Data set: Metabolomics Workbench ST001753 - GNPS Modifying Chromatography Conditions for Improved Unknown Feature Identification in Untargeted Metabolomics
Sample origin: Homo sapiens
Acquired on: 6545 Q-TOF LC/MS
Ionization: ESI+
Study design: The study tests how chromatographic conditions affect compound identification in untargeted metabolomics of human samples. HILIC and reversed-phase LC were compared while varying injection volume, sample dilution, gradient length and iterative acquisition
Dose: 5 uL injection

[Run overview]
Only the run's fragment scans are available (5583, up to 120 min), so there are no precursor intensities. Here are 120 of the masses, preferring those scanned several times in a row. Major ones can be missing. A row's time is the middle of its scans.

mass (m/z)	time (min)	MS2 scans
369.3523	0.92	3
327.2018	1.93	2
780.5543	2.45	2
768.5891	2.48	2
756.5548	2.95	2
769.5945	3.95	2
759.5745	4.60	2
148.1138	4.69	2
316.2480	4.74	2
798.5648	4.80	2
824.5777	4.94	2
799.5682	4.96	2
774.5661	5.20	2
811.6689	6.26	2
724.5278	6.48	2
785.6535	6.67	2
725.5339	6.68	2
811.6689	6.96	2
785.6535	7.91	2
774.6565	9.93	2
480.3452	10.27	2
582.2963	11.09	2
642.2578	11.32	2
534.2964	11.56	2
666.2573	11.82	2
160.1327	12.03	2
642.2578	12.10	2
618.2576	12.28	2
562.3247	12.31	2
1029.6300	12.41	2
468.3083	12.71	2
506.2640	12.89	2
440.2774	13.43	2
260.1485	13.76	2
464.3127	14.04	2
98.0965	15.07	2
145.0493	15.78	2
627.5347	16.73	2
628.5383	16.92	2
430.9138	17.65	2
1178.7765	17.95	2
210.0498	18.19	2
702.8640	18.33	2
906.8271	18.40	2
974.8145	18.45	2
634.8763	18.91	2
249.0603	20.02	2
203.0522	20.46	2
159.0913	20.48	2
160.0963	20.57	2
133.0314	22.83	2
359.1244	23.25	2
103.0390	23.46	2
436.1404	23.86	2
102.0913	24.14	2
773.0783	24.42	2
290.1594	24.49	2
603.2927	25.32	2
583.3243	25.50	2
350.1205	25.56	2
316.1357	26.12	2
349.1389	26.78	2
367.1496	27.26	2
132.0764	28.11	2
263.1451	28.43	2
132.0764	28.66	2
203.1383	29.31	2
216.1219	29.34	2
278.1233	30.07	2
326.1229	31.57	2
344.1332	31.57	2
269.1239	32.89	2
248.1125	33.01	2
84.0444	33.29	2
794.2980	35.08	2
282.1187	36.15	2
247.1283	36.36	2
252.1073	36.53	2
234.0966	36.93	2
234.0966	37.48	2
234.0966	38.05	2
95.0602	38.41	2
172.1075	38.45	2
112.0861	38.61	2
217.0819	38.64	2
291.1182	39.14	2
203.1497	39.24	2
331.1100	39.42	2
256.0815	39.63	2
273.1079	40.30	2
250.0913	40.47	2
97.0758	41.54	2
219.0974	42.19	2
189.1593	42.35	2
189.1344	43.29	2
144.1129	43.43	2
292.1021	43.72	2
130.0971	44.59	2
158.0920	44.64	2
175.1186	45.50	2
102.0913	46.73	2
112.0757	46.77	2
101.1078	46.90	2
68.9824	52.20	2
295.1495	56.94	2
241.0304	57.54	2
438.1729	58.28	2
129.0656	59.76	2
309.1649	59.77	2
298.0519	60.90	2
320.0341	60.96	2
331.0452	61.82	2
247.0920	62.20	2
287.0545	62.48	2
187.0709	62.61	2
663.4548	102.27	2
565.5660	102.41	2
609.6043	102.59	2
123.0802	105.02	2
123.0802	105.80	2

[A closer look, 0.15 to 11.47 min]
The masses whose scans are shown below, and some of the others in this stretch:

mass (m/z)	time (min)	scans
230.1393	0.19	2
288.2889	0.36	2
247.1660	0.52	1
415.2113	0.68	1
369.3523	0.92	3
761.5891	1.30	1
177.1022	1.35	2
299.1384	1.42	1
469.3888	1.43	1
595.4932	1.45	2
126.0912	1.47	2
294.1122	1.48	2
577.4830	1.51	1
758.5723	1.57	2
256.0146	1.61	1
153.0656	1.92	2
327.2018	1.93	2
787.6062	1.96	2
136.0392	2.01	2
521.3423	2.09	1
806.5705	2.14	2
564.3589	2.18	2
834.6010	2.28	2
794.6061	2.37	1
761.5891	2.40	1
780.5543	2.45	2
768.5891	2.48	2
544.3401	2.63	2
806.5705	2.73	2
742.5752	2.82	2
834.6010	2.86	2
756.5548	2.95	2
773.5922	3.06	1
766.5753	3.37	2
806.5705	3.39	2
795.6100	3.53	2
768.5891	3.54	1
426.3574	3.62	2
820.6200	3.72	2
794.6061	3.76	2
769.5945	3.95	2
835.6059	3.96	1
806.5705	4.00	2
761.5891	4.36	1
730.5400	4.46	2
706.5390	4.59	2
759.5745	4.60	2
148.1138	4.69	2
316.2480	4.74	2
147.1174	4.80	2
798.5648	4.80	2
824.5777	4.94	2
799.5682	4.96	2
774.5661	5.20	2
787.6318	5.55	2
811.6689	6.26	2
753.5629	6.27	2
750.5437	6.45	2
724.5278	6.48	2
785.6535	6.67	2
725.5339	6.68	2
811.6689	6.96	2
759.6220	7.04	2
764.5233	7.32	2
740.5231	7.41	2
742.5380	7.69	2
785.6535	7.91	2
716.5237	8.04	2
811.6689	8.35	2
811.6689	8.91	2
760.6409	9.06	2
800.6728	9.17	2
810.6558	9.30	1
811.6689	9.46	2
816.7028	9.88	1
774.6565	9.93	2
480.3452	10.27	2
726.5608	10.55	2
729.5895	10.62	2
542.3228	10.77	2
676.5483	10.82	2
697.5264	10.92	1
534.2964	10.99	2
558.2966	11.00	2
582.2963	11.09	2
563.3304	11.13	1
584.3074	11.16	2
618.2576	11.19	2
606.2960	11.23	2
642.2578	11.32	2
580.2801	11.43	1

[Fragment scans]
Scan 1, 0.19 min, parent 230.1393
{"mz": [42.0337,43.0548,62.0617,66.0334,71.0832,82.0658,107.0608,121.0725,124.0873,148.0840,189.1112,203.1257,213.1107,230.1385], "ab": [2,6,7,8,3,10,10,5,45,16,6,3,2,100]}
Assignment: Ion formula C12H16N5+; adduct and structure open. (p = 0.98). Class: Diazines. A better scan would help confirm this.
Peak assignments: 42.0337: C2H4N+; 43.0548: C3H7+; 66.0334: C4H4N+; 82.0658: C5H8N+; 107.0608: C6H7N2+; 124.0873: C6H10N3+; 230.1385: precursor

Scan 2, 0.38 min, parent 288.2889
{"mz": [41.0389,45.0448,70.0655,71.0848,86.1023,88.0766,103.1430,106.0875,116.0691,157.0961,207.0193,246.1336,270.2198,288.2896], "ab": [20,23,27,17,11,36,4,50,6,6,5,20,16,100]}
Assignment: Tentative composition C17H38NO2+.

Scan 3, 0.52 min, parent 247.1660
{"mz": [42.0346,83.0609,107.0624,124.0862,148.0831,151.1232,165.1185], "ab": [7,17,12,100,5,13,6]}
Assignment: Tentative composition C12H19N6+. (p = 0.74).
Peak assignments: 42.0346: C2H4N+; 83.0609: C4H7N2+; 124.0862: C6H10N3+; 151.1232: C9H15N2+ (loss of C3H4N4)

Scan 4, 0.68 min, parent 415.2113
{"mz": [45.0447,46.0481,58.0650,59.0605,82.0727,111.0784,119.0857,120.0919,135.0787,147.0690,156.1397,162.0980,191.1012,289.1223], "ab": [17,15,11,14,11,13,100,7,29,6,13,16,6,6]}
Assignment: C24H31O6+; most likely C24H30O6 as [M+H]+. No structure assigned. Some main peaks are unassigned, so the spectrum may be mixed.

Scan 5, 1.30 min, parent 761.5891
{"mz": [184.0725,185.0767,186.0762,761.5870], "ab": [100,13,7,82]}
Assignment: Likely the lipid PC 34:1 (C42H82NO8P, [M+H]+). What was isolated is the M+1 isotope of that ion. (p = 0.87)

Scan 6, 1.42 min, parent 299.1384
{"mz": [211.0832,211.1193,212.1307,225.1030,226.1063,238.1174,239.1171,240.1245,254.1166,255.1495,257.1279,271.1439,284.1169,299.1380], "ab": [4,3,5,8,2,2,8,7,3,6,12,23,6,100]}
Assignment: C17H19N2O3+; most likely C17H18N2O3 as [M+H]+. No structure assigned. A better scan would help confirm this. (p = 0.76).
Peak assignments: 212.1307: C14H16N2+•; 225.1030: C14H13N2O+ (loss of C3H6O2); 239.1171: C15H15N2O+ (loss of C2H4O2); 240.1245: C15H16N2O+•; 254.1166: C16H16NO2+ (loss of CH3NO); 255.1495: C16H19N2O+ (loss of CO2); 257.1279: C15H17N2O2+ (loss of C2H2O); 271.1439: C16H19N2O2+ (loss of CO); 284.1169: C16H16N2O3+•; 299.1380: precursor

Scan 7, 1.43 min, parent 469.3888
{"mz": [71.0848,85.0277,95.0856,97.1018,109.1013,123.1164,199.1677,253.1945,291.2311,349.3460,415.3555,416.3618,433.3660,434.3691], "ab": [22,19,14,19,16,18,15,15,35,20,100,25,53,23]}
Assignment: Tentative composition C28H53O5+. (p = 0.57).
Peak assignments: 71.0848: C5H11+; 85.0277: C4H5O2+; 95.0856: C7H11+; 97.1018: C7H13+; 109.1013: C8H13+; 123.1164: C9H15+; 253.1945: C19H25+; 349.3460: C24H45O+; 415.3555: C28H47O2+ (loss of 3 H2O); 433.3660: C28H49O3+ (loss of 2 H2O)

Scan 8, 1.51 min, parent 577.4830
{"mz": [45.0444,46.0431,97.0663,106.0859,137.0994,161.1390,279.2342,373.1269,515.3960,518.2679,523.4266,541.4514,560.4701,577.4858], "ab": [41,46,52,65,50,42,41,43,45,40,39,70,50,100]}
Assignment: Tentative composition C36H65O5+. A better scan would help confirm this.

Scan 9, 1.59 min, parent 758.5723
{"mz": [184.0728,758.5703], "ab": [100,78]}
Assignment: Likely the lipid PC 34:2 (C42H80NO8P, [M+H]+). (p = 0.84).
Peak assignments: 184.0728: C5H15NO4P+; 758.5703: precursor

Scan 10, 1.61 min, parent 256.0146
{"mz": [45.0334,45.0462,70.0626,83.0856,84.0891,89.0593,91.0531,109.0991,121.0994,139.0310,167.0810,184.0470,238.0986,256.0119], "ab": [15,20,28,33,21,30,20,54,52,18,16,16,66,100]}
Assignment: By mass alone: 45.0334 C2H5O+.

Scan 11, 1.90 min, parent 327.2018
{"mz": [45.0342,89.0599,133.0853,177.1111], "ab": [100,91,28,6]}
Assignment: [M+H]+ of C14H30O8; probably heptaethylene glycol, OCCOCCOCCOCCOCCOCCOCCO or a near isomer. (p = 0.84).
Possible structures for C14H30O8 [M+H]+ (probability): heptaethylene glycol, OCCOCCOCCOCCOCCOCCOCCO, p=46%; none of these, p=54%
Peak assignments: 45.0342: C2H5O+; 89.0599: C4H9O2+; 133.0853: C6H13O3+; 177.1111: C8H17O4+

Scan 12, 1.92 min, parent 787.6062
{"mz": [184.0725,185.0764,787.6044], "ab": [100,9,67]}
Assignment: Tentative composition C44H85NO8P+. What was isolated is the M+1 isotope of that ion. (p = 0.59)

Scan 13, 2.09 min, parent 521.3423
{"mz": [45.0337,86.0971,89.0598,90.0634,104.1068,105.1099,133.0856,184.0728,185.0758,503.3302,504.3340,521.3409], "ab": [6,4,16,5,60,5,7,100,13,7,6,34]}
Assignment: By mass alone: 104.1068 C5H14NO+, 89.0598 C4H9O2+, 45.0337 C2H5O+. Commonly read as 104.1068 (choline), 89.0598 (polyethylene glycol unit), though other structures fit.

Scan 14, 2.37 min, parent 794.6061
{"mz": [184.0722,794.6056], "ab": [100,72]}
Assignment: Likely the lipid PC O-38:5 (C46H84NO7P, [M+H]+). (p = 0.81).
Peak assignments: 184.0722: C5H15NO4P+; 794.6056: precursor

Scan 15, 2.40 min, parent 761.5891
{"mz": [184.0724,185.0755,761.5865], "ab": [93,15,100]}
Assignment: Likely the lipid PC 34:1 (C42H82NO8P, [M+H]+). What was isolated is the M+1 isotope of that ion. (p = 0.84)

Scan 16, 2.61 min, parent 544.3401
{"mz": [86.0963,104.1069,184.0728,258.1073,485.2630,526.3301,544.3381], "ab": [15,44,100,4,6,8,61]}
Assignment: A weak lead: LPC 20:4, C28H50NO7P, [M+H]+. (p = 0.61).
Peak assignments: 86.0963: C5H12N+; 104.1069: C5H14NO+; 184.0728: C5H15NO4P+; 485.2630: C25H42O7P+ (loss of C3H9N); 526.3301: C28H49NO6P+ (loss of H2O); 544.3381: precursor

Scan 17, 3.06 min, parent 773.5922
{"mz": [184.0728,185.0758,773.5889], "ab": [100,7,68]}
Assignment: Tentative composition C43H83NO8P+.

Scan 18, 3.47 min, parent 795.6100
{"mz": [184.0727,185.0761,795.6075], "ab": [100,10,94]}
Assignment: Likely the lipid PC O-38:5 (C46H84NO7P, [M+H]+). What was isolated is the M+1 isotope of that ion. (p = 0.90)

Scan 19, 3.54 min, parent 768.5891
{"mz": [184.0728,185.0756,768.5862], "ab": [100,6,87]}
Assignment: Tentative composition C44H83NO7P+. (p = 0.64).
Peak assignments: 184.0728: C5H15NO4P+; 768.5862: precursor

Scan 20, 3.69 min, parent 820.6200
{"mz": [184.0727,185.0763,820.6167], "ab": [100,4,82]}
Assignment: C48H87NO7P+; most likely C48H86NO7P as [M+H]+. No structure assigned. (p = 0.85). Class: Glycerophospholipids.
Peak assignments: 184.0727: C5H15NO4P+; 820.6167: precursor

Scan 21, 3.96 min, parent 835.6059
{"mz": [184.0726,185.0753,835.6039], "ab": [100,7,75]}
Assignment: Likely the lipid PC 40:6 (C48H84NO8P, [M+H]+). What was isolated is the M+1 isotope of that ion. (p = 0.83)

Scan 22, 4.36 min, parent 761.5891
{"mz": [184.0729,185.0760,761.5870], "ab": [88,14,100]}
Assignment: Likely the lipid PC 34:1 (C42H82NO8P, [M+H]+). What was isolated is the M+1 isotope of that ion. (p = 0.87)

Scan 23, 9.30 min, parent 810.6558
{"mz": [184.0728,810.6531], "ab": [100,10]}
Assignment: Likely the lipid SM 42:4;O2 (C47H89N2O6P, [M+H]+). What was isolated is the M+1 isotope of that ion. (p = 0.70)

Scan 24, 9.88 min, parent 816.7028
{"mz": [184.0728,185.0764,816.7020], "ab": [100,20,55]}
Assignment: Likely the lipid SM 42:1;O2 (C47H95N2O6P, [M+H]+). What was isolated is the M+1 isotope of that ion. (p = 0.86)

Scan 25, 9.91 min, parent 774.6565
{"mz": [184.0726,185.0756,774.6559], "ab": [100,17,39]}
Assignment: A weak lead: SM 39:1;O2, C44H89N2O6P, [M+H]+. What was isolated is the M+1 isotope of that ion. (p = 0.65)

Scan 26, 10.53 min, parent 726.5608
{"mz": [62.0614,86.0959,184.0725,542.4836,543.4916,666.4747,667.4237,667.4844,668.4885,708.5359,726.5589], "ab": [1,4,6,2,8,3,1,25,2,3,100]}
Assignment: Precursor loses C3H9N to 667.4844. By mass alone: 86.0959 C5H12N+.

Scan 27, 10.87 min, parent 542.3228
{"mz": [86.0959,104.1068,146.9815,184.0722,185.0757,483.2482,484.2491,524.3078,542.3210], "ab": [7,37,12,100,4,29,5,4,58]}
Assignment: Likely the lipid LPC 20:5 (C28H48NO7P, [M+H]+). (p = 0.80).
Peak assignments: 86.0959: C5H12N+; 104.1068: C5H14NO+; 184.0722: C5H15NO4P+; 483.2482: C25H40O7P+ (loss of C3H9N); 542.3210: precursor

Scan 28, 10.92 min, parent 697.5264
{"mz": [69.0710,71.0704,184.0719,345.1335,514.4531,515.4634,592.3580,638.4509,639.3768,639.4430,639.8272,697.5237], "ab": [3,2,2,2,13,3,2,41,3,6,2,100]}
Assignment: Likely the lipid SM 32:1;O2 (C37H75N2O6P, [M+Na]+). (p = 0.77).
Peak assignments: 638.4509: C34H66NNaO6P+ (loss of C3H9N); 639.4430: C33H65N2NaO6P+ (loss of C4H10); 697.5237: precursor

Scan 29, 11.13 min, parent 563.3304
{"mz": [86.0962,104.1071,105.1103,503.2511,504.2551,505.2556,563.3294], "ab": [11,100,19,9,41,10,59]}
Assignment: Precursor loses C3H9N to 504.2551. By mass alone: 104.1071 C5H14NO+, 86.0962 C5H12N+. Commonly read as 104.1071 (choline), though other structures fit.

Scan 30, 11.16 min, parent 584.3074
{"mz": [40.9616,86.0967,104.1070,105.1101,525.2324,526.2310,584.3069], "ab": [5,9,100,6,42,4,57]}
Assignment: Precursor loses C3H9N to 525.2324. By mass alone: 104.1070 C5H14NO+, 86.0967 C5H12N+. Commonly read as 104.1070 (choline), though other structures fit. Tentative formulas, best first: C29H46NO11+ 0.27.

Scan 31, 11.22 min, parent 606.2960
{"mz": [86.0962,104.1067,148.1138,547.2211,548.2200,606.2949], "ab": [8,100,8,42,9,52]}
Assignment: Precursor loses C3H9N to 547.2211. By mass alone: 104.1067 C5H14NO+, 86.0962 C5H12N+. Commonly read as 104.1067 (choline), though other structures fit.

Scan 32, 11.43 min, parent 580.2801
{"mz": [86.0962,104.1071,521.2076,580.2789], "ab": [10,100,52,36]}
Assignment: Likely the lipid LPC 20:5 (C28H48NO7P, [M+K]+). (p = 0.84).
Peak assignments: 86.0962: C5H12N+; 104.1071: C5H14NO+; 521.2076: C25H39KO7P+ (loss of C3H9N); 580.2789: precursor

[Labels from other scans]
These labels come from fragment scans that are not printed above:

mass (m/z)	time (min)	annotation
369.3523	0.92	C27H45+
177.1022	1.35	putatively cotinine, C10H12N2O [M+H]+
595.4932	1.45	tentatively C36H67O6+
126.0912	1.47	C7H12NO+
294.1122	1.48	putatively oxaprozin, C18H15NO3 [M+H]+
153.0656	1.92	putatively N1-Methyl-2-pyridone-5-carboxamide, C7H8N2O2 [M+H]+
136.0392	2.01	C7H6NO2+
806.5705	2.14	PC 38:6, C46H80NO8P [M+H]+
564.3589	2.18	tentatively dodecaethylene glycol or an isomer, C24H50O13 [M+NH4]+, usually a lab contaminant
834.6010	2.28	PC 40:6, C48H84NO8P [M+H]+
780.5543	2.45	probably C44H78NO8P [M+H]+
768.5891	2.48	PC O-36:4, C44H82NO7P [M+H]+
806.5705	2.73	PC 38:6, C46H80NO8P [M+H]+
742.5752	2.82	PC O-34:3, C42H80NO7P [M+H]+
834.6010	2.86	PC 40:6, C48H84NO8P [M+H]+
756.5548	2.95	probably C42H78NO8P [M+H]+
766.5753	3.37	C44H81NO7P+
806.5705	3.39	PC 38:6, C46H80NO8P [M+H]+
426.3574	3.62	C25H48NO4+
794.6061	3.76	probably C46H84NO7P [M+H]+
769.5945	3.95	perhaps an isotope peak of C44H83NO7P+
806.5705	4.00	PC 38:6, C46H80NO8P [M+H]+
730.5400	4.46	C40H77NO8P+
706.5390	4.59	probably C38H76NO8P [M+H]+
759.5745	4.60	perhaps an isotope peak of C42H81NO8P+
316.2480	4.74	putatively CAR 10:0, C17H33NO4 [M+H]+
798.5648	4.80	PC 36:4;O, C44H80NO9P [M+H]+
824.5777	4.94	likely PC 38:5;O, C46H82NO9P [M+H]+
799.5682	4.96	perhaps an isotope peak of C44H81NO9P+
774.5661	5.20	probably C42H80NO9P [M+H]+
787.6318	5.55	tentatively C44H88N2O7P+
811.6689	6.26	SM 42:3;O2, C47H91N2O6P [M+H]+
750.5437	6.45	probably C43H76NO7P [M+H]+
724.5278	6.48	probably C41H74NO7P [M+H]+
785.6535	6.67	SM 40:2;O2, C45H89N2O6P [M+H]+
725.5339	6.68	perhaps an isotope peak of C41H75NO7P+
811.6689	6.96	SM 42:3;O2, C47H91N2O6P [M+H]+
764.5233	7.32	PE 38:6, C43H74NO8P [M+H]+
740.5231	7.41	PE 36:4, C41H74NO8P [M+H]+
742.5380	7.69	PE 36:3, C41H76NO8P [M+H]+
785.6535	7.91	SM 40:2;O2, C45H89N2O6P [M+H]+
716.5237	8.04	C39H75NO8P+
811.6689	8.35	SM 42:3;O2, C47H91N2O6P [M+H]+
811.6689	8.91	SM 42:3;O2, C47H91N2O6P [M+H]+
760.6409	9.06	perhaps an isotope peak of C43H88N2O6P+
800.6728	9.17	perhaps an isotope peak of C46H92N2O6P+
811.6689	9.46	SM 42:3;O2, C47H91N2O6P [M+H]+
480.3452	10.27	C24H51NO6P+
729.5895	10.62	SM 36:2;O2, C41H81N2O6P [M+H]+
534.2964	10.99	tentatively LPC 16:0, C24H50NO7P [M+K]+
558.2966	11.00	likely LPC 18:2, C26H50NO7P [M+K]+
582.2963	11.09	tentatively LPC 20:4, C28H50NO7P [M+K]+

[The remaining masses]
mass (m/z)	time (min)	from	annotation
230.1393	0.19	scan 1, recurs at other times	probably C12H16N5+ (perhaps background, or a peak's tail)
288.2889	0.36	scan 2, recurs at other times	tentatively C17H38NO2+ (perhaps background, or a peak's tail)
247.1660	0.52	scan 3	tentatively C12H19N6+
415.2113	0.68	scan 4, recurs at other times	probably C24H30O6 [M+H]+ (the spectrum may be mixed) (perhaps background, or a peak's tail)
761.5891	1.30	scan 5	perhaps an isotope peak of C42H83NO8P+
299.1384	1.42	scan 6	probably C17H18N2O3 [M+H]+
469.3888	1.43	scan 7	tentatively C28H53O5+
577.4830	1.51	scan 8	tentatively C36H65O5+
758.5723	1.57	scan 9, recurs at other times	likely PC 34:2, C42H80NO8P [M+H]+ (perhaps background, or a peak's tail)
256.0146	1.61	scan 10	unknown
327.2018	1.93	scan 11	likely heptaethylene glycol or an isomer, C14H30O8 [M+H]+, usually a lab contaminant
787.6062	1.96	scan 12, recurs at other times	perhaps an isotope peak of C44H85NO8P+ (perhaps background, or a peak's tail)
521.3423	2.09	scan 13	unknown
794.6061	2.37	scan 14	likely PC O-38:5, C46H84NO7P [M+H]+
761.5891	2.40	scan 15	perhaps an isotope peak of C42H83NO8P+
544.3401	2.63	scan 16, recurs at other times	tentatively LPC 20:4, C28H50NO7P [M+H]+ (perhaps background, or a peak's tail)
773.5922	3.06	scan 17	perhaps an isotope peak of C43H83NO8P+
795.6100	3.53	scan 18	perhaps an isotope peak of C46H85NO7P+
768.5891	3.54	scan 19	tentatively C44H83NO7P+
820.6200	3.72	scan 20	probably C48H86NO7P [M+H]+
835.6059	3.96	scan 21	perhaps an isotope peak of C48H85NO8P+
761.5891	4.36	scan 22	perhaps an isotope peak of C42H83NO8P+
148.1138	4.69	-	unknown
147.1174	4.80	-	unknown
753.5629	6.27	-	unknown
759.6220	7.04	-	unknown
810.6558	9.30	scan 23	perhaps an isotope peak of C47H90N2O6P+
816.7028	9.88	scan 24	perhaps an isotope peak of C47H96N2O6P+
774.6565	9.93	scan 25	perhaps an isotope peak of C44H90N2O6P+
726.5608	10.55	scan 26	unknown
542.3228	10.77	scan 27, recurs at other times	likely LPC 20:5, C28H48NO7P [M+H]+ (perhaps background, or a peak's tail)
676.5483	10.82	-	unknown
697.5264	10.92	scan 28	likely SM 32:1;O2, C37H75N2O6P [M+Na]+
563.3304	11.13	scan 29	unknown
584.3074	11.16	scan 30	unknown
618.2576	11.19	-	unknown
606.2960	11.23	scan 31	unknown
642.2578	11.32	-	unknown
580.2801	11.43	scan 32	likely LPC 20:5, C28H48NO7P [M+K]+